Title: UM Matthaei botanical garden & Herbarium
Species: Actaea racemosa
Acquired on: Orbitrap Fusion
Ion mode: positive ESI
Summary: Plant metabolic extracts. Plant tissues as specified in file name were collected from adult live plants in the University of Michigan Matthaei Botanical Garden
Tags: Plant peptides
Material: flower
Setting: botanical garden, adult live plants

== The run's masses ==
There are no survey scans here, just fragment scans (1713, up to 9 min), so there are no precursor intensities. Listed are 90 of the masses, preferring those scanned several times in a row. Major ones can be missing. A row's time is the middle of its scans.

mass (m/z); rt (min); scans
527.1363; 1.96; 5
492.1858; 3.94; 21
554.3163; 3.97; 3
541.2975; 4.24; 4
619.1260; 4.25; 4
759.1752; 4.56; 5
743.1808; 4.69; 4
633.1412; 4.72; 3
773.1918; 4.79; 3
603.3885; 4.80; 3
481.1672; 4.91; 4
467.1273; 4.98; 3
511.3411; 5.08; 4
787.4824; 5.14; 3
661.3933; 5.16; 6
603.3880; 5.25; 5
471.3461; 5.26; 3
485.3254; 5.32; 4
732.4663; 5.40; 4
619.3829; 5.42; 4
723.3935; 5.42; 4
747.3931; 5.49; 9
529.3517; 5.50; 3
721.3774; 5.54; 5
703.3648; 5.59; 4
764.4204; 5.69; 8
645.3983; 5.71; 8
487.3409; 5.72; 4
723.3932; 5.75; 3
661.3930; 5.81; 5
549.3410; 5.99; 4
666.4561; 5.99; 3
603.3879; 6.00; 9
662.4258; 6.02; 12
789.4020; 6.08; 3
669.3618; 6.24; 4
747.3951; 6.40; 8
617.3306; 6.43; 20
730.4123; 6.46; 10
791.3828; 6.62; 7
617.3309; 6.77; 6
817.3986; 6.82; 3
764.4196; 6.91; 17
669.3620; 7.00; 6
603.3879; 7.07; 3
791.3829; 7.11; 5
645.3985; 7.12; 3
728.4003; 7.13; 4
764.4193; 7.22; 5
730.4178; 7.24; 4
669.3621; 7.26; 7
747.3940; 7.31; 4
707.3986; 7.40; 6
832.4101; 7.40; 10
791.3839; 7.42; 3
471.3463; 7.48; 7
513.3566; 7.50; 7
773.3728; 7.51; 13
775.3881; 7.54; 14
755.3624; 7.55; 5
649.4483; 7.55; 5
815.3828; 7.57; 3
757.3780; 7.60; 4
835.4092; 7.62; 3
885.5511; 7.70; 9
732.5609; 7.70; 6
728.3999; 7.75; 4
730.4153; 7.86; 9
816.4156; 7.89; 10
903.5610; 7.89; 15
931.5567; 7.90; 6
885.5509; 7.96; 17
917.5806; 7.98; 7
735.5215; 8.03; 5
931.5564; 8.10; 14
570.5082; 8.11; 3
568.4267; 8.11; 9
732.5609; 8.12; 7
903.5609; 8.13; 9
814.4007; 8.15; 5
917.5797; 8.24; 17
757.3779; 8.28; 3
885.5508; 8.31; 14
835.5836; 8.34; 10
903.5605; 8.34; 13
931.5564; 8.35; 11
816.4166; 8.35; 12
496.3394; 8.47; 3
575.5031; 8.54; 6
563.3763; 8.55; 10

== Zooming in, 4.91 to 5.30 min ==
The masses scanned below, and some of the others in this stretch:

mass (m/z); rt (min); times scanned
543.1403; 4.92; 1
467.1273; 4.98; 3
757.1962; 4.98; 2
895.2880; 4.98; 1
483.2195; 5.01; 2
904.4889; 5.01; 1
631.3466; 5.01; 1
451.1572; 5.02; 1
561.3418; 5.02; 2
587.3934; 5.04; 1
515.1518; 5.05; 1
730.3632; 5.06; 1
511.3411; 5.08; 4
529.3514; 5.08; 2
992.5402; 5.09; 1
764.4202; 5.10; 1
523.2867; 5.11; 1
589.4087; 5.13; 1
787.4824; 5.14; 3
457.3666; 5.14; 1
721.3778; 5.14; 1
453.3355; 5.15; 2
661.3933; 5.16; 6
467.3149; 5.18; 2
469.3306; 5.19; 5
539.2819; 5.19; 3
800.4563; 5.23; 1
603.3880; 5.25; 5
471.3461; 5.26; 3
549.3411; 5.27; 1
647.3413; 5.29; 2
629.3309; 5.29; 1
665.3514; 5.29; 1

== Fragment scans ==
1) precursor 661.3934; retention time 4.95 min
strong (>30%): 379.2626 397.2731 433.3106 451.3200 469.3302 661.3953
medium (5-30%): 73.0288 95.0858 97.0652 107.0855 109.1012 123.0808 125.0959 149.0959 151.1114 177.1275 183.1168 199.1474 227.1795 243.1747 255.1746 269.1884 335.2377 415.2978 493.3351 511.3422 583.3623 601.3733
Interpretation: Composition C37H57O10+; not identified further. Confidence 1.00.
Peak assignments:
- 661.3953 C37H57O10+ precursor
- 601.3733 C35H53O8+ (C2H4O2 lost)
- 583.3623 C35H51O7+ (C2H6O3 lost)
- 511.3422 C32H47O5+
- 493.3351 C25H49O9+
- 469.3302 C30H45O4+
- 451.3200 C30H43O3+
- 433.3106 C30H41O2+
- 397.2731 C26H37O3+
- 379.2626 C26H35O2+
- 335.2377 C24H31O+
- 255.1746 C18H23O+
- 243.1747 C17H23O+
- 227.1795 C17H23+
- 199.1474 C15H19+
- 183.1168 C14H15+
- 177.1275 C12H17O+
- 151.1114 C10H15O+
- 149.0959 C10H13O+
- 125.0959 C8H13O+
- 123.0808 C8H11O+
- 109.1012 C8H13+
- 107.0855 C8H11+
- 97.0652 C6H9O+
- 95.0858 C7H11+
- 73.0288 C3H5O2+

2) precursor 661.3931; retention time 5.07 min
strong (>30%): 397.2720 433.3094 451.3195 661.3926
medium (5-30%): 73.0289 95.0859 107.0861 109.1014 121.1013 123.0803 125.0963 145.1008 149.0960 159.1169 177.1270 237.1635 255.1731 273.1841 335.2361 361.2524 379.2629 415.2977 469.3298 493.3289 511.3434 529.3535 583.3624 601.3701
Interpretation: Composition C37H57O10+; not identified further. Confidence 1.00.
Peak assignments:
- 661.3926 C37H57O10+ precursor
- 583.3624 C35H51O7+ (C2H6O3 lost)
- 529.3535 C32H49O6+
- 511.3434 C32H47O5+
- 469.3298 C30H45O4+
- 451.3195 C30H43O3+
- 433.3094 C30H41O2+
- 379.2629 C26H35O2+
- 361.2524 C26H33O+
- 335.2361 C24H31O+
- 273.1841 C18H25O2+
- 237.1635 C18H21+
- 177.1270 C12H17O+
- 149.0960 C10H13O+
- 145.1008 C11H13+
- 125.0963 C8H13O+
- 123.0803 C8H11O+
- 109.1014 C8H13+
- 107.0861 C8H11+
- 95.0859 C7H11+
- 73.0289 C3H5O2+

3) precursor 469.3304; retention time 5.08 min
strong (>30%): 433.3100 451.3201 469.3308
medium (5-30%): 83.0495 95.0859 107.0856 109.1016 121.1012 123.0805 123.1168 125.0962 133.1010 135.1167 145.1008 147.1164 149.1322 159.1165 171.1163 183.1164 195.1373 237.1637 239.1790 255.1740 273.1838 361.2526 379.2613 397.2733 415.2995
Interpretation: Composition C30H45O4+; not identified further. Confidence 1.00. Likely class: Steroids and steroid derivatives.
Peak assignments:
- 469.3308 C30H45O4+ precursor
- 451.3201 C30H43O3+ (H2O lost)
- 433.3100 C30H41O2+ (2 H2O lost)
- 415.2995 C30H39O+ (3 H2O lost)
- 397.2733 C26H37O3+ (C4H8O lost)
- 273.1838 C18H25O2+
- 255.1740 C18H23O+
- 239.1790 C18H23+
- 237.1637 C18H21+
- 195.1373 C12H19O2+
- 183.1164 C14H15+
- 171.1163 C13H15+
- 149.1322 C11H17+
- 147.1164 C11H15+
- 145.1008 C11H13+
- 135.1167 C10H15+
- 133.1010 C10H13+
- 125.0962 C8H13O+
- 123.1168 C9H15+
- 123.0805 C8H11O+
- 109.1016 C8H13+
- 107.0856 C8H11+
- 95.0859 C7H11+
- 83.0495 C5H7O+

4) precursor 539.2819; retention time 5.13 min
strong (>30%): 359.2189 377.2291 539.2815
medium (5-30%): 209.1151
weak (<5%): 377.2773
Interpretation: Ion C26H44NaO10+, likely [M+Na]+ of C26H44O10; structure open. A better scan would help confirm this. Confidence 0.90.
Peak assignments:
- 539.2815 C26H44NaO10+ precursor
- 377.2291 C20H34NaO5+
- 359.2189 C20H32NaO4+
- 209.1151 C10H18NaO3+

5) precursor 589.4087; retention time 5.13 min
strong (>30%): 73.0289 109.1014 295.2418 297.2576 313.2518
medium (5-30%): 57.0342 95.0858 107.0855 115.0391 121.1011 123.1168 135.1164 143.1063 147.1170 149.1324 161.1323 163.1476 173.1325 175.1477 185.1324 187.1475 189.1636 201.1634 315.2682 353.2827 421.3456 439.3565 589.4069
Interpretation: Composition C35H57O7+; not identified further. Confidence 0.97.
Peak assignments:
- 589.4069 C35H57O7+ precursor
- 439.3565 C30H47O2+
- 421.3456 C30H45O+
- 353.2827 C25H37O+
- 315.2682 C22H35O+
- 313.2518 C22H33O+
- 297.2576 C22H33+
- 295.2418 C22H31+
- 201.1634 C15H21+
- 189.1636 C14H21+
- 185.1324 C14H17+
- 175.1477 C13H19+
- 173.1325 C13H17+
- 163.1476 C12H19+
- 161.1323 C12H17+
- 149.1324 C11H17+
- 147.1170 C11H15+
- 143.1063 C8H15O2+
- 135.1164 C10H15+
- 123.1168 C9H15+
- 115.0391 C5H7O3+
- 109.1014 C8H13+
- 107.0855 C8H11+
- 95.0858 C7H11+
- 73.0289 C3H5O2+
- 57.0342 C3H5O+

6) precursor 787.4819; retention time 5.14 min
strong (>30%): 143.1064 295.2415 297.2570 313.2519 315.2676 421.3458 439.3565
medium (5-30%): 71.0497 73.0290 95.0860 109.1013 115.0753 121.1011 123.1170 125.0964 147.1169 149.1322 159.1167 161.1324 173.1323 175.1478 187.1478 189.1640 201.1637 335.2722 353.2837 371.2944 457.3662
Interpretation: Ion C41H71O14+, likely [M+H]+ of C41H70O14; structure open. Confidence 0.98.
Peak assignments:
- 457.3662 C30H49O3+
- 439.3565 C30H47O2+
- 421.3458 C30H45O+
- 371.2944 C25H39O2+
- 353.2837 C25H37O+
- 335.2722 C25H35+
- 315.2676 C22H35O+
- 313.2519 C22H33O+
- 297.2570 C22H33+
- 295.2415 C22H31+
- 201.1637 C15H21+
- 189.1640 C14H21+
- 175.1478 C13H19+
- 173.1323 C13H17+
- 161.1324 C12H17+
- 149.1322 C11H17+
- 147.1169 C11H15+
- 143.1064 C8H15O2+
- 125.0964 C8H13O+
- 123.1170 C9H15+
- 115.0753 C6H11O2+
- 109.1013 C8H13+
- 95.0860 C7H11+
- 73.0290 C3H5O2+
- 71.0497 C4H7O+

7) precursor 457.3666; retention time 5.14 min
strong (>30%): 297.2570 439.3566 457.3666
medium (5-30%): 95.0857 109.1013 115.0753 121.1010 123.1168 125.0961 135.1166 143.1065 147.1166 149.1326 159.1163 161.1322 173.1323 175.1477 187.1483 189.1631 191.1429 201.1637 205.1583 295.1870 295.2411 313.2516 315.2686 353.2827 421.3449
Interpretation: Composition C30H49O3+; not identified further. Confidence 1.00.
Peak assignments:
- 457.3666 C30H49O3+ precursor
- 439.3566 C30H47O2+ (H2O lost)
- 421.3449 C30H45O+ (2 H2O lost)
- 353.2827 C25H37O+
- 315.2686 C22H35O+
- 313.2516 C22H33O+
- 297.2570 C22H33+
- 295.2411 C22H31+
- 205.1583 C14H21O+
- 201.1637 C15H21+
- 191.1429 C13H19O+
- 189.1631 C14H21+
- 175.1477 C13H19+
- 173.1323 C13H17+
- 161.1322 C12H17+
- 149.1326 C11H17+
- 147.1166 C11H15+
- 143.1065 C8H15O2+
- 135.1166 C10H15+
- 125.0961 C8H13O+
- 123.1168 C9H15+
- 115.0753 C6H11O2+
- 109.1013 C8H13+
- 95.0857 C7H11+

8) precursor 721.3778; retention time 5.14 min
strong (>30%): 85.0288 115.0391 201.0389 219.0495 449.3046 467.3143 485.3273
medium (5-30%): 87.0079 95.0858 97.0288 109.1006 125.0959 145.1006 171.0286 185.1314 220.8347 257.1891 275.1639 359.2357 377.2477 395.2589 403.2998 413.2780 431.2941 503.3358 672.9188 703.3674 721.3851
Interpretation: Ion formula probably C38H57O13+. Confidence 0.64.
Peak assignments:
- 721.3851 C38H57O13+ precursor
- 703.3674 C38H55O12+ (H2O lost)
- 503.3358 C30H47O6+
- 485.3273 C30H45O5+
- 467.3143 C30H43O4+
- 449.3046 C30H41O3+
- 431.2941 C30H39O2+
- 403.2998 C29H39O+
- 395.2589 C26H35O3+
- 377.2477 C26H33O2+
- 359.2357 C26H31O+
- 275.1639 C17H23O3+
- 257.1891 C18H25O+
- 219.0495 C8H11O7+
- 171.0286 C7H7O5+
- 145.1006 C11H13+
- 125.0959 C8H13O+
- 115.0391 C5H7O3+
- 109.1006 C8H13+
- 97.0288 C5H5O2+
- 95.0858 C7H11+
- 87.0079 C3H3O3+
- 85.0288 C4H5O2+

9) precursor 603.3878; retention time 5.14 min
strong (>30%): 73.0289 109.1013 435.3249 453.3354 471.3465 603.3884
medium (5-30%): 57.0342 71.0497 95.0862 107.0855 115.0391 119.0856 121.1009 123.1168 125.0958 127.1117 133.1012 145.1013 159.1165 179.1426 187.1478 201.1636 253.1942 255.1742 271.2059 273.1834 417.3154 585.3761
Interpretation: Composition C35H55O8+; not identified further. Confidence 1.00.
Peak assignments:
- 603.3884 C35H55O8+ precursor
- 585.3761 C35H53O7+ (H2O lost)
- 471.3465 C30H47O4+
- 453.3354 C30H45O3+
- 435.3249 C30H43O2+
- 271.2059 C19H27O+
- 255.1742 C18H23O+
- 253.1942 C19H25+
- 201.1636 C15H21+
- 179.1426 C12H19O+
- 145.1013 C11H13+
- 133.1012 C10H13+
- 127.1117 C8H15O+
- 125.0958 C8H13O+
- 123.1168 C9H15+
- 119.0856 C9H11+
- 115.0391 C5H7O3+
- 109.1013 C8H13+
- 107.0855 C8H11+
- 95.0862 C7H11+
- 73.0289 C3H5O2+
- 71.0497 C4H7O+
- 57.0342 C3H5O+

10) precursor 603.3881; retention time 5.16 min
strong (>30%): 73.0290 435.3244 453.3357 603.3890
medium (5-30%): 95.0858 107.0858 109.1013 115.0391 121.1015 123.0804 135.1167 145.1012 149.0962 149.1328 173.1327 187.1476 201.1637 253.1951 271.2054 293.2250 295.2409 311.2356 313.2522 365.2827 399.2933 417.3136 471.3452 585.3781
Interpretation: Ion C35H55O8+, likely [M+H]+ of C35H54O8; structure open. Confidence 0.76.
Peak assignments:
- 603.3890 C35H55O8+ precursor
- 585.3781 C35H53O7+ (H2O lost)
- 471.3452 C30H47O4+
- 453.3357 C30H45O3+
- 435.3244 C30H43O2+
- 365.2827 C26H37O+
- 313.2522 C22H33O+
- 295.2409 C22H31+
- 271.2054 C19H27O+
- 253.1951 C19H25+
- 201.1637 C15H21+
- 173.1327 C13H17+
- 149.1328 C11H17+
- 149.0962 C10H13O+
- 145.1012 C11H13+
- 135.1167 C10H15+
- 123.0804 C8H11O+
- 115.0391 C5H7O3+
- 109.1013 C8H13+
- 107.0858 C8H11+
- 95.0858 C7H11+
- 73.0290 C3H5O2+

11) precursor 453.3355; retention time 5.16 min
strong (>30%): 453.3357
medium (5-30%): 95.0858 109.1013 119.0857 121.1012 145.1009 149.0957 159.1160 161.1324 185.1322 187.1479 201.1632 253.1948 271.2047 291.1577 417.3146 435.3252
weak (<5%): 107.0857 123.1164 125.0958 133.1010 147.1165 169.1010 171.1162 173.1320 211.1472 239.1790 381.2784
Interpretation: Composition C30H45O3+; not identified further. Confidence 1.00.
Peak assignments:
- 453.3357 C30H45O3+ precursor
- 435.3252 C30H43O2+ (H2O lost)
- 417.3146 C30H41O+ (2 H2O lost)
- 381.2784 C26H37O2+ (C4H8O lost)
- 271.2047 C19H27O+
- 253.1948 C19H25+
- 239.1790 C18H23+
- 201.1632 C15H21+
- 185.1322 C14H17+
- 173.1320 C13H17+
- 171.1162 C13H15+
- 169.1010 C13H13+
- 161.1324 C12H17+
- 149.0957 C10H13O+
- 147.1165 C11H15+
- 145.1009 C11H13+
- 133.1010 C10H13+
- 125.0958 C8H13O+
- 123.1164 C9H15+
- 119.0857 C9H11+
- 109.1013 C8H13+
- 107.0857 C8H11+
- 95.0858 C7H11+

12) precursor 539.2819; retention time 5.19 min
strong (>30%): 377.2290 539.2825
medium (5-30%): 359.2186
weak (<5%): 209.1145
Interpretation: Ion C26H44NaO10+, likely [M+Na]+ of C26H44O10; structure open. Confidence 0.97.
Peak assignments:
- 539.2825 C26H44NaO10+ precursor
- 377.2290 C20H34NaO5+
- 359.2186 C20H32NaO4+
- 209.1145 C10H18NaO3+

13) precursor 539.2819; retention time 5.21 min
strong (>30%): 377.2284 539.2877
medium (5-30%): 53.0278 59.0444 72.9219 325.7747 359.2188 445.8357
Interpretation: Mass differences fit C6H10O5 to 377.2284, C6H12O6 to 359.2188. Candidate ion formulas, none certain: C26H44NaO10+ 0.15. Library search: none.

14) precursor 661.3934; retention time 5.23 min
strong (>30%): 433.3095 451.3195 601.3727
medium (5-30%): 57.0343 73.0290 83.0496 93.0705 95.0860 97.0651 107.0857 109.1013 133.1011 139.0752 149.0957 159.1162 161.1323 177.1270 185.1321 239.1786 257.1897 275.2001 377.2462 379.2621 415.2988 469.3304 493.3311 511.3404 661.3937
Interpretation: Ion C37H57O10+, likely [M+H]+ of C37H56O10; structure open. Confidence 0.90.
Peak assignments:
- 661.3937 C37H57O10+ precursor
- 601.3727 C35H53O8+ (C2H4O2 lost)
- 511.3404 C32H47O5+
- 493.3311 C32H45O4+
- 469.3304 C30H45O4+
- 451.3195 C30H43O3+
- 433.3095 C30H41O2+
- 379.2621 C26H35O2+
- 377.2462 C26H33O2+
- 275.2001 C18H27O2+
- 257.1897 C18H25O+
- 239.1786 C18H23+
- 185.1321 C14H17+
- 177.1270 C12H17O+
- 161.1323 C12H17+
- 149.0957 C10H13O+
- 139.0752 C8H11O2+
- 133.1011 C10H13+
- 109.1013 C8H13+
- 107.0857 C8H11+
- 97.0651 C6H9O+
- 95.0860 C7H11+
- 93.0705 C7H9+
- 83.0496 C5H7O+
- 73.0290 C3H5O2+
- 57.0343 C3H5O+

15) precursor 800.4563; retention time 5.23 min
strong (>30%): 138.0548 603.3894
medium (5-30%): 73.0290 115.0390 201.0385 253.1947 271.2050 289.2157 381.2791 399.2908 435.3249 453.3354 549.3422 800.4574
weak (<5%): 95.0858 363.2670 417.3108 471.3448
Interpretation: Low-mass fragments fit 115.0390 C5H7O3+, 73.0290 C3H5O2+. Formula: undetermined. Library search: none.

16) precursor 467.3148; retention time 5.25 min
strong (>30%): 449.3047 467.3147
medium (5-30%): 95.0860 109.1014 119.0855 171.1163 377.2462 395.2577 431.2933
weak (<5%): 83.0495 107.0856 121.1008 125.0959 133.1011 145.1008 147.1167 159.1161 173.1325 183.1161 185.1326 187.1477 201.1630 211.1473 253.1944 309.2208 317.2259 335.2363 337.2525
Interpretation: Composition C30H43O4+; not identified further. Confidence 1.00.
Peak assignments:
- 467.3147 C30H43O4+ precursor
- 449.3047 C30H41O3+ (H2O lost)
- 431.2933 C30H39O2+ (2 H2O lost)
- 395.2577 C26H35O3+ (C4H8O lost)
- 377.2462 C26H33O2+ (C4H10O2 lost)
- 337.2525 C24H33O+
- 335.2363 C24H31O+
- 317.2259 C24H29+
- 309.2208 C22H29O+
- 253.1944 C19H25+
- 211.1473 C16H19+
- 201.1630 C15H21+
- 185.1326 C14H17+
- 183.1161 C14H15+
- 173.1325 C13H17+
- 171.1163 C13H15+
- 147.1167 C11H15+
- 145.1008 C11H13+
- 133.1011 C10H13+
- 125.0959 C8H13O+
- 119.0855 C9H11+
- 109.1014 C8H13+
- 107.0856 C8H11+
- 95.0860 C7H11+
- 83.0495 C5H7O+

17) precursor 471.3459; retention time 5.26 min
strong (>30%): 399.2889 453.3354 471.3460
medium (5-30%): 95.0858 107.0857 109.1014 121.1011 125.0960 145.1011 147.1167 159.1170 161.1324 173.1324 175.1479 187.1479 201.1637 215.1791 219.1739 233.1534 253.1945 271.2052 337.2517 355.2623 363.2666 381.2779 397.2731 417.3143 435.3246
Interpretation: Composition C30H47O4+; not identified further. Confidence 1.00.
Peak assignments:
- 471.3460 C30H47O4+ precursor
- 453.3354 C30H45O3+ (H2O lost)
- 435.3246 C30H43O2+ (2 H2O lost)
- 417.3143 C30H41O+ (3 H2O lost)
- 399.2889 C26H39O3+ (C4H8O lost)
- 397.2731 C26H37O3+ (C4H10O lost)
- 381.2779 C26H37O2+ (C4H10O2 lost)
- 355.2623 C24H35O2+
- 337.2517 C24H33O+
- 271.2052 C19H27O+
- 253.1945 C19H25+
- 233.1534 C15H21O2+
- 219.1739 C15H23O+
- 215.1791 C16H23+
- 201.1637 C15H21+
- 175.1479 C13H19+
- 173.1324 C13H17+
- 161.1324 C12H17+
- 147.1167 C11H15+
- 145.1011 C11H13+
- 125.0960 C8H13O+
- 109.1014 C8H13+
- 107.0857 C8H11+
- 95.0858 C7H11+

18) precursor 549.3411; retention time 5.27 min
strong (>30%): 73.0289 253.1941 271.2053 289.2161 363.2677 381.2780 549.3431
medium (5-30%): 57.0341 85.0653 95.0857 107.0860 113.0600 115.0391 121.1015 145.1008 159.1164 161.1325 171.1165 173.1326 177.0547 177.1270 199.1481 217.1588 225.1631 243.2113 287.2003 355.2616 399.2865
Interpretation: Ion formula probably C31H49O8+. Confidence 0.78.
Peak assignments:
- 549.3431 C31H49O8+ precursor
- 381.2780 C26H37O2+
- 289.2161 C19H29O2+
- 287.2003 C19H27O2+
- 271.2053 C19H27O+
- 253.1941 C19H25+
- 243.2113 C18H27+
- 225.1631 C17H21+
- 217.1588 C15H21O+
- 199.1481 C15H19+
- 177.1270 C12H17O+
- 177.0547 C10H9O3+
- 173.1326 C13H17+
- 171.1165 C13H15+
- 161.1325 C12H17+
- 145.1008 C11H13+
- 115.0391 C5H7O3+
- 113.0600 C6H9O2+
- 107.0860 C8H11+
- 95.0857 C7H11+
- 85.0653 C5H9O+
- 73.0289 C3H5O2+
- 57.0341 C3H5O+

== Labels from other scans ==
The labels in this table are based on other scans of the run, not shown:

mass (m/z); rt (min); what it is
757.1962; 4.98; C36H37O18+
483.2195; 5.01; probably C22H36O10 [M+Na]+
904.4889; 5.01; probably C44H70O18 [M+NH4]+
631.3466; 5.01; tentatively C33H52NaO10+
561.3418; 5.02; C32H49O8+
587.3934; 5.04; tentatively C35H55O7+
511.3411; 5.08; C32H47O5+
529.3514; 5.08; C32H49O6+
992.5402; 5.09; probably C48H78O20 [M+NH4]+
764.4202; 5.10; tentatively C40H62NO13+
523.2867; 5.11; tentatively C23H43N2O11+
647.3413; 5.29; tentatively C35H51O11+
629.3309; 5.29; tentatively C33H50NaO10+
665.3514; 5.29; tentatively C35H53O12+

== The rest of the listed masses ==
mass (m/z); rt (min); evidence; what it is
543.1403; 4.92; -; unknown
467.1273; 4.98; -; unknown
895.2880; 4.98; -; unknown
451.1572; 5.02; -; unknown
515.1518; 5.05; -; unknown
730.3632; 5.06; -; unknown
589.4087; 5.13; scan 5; C35H57O7+
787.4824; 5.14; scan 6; probably C41H70O14 [M+H]+
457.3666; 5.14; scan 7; C30H49O3+
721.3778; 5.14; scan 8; tentatively C38H57O13+
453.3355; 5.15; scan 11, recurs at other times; C30H45O3+ (perhaps background, or a peak's tail)
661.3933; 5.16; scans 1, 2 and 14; probably C37H56O10 [M+H]+
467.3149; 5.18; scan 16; C30H43O4+
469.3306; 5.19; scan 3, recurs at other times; C30H45O4+ (perhaps background, or a peak's tail)
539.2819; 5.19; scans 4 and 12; probably C26H44O10 [M+Na]+
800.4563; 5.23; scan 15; unknown
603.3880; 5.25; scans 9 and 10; probably C35H54O8 [M+H]+
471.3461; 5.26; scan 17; C30H47O4+
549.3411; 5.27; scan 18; tentatively C31H49O8+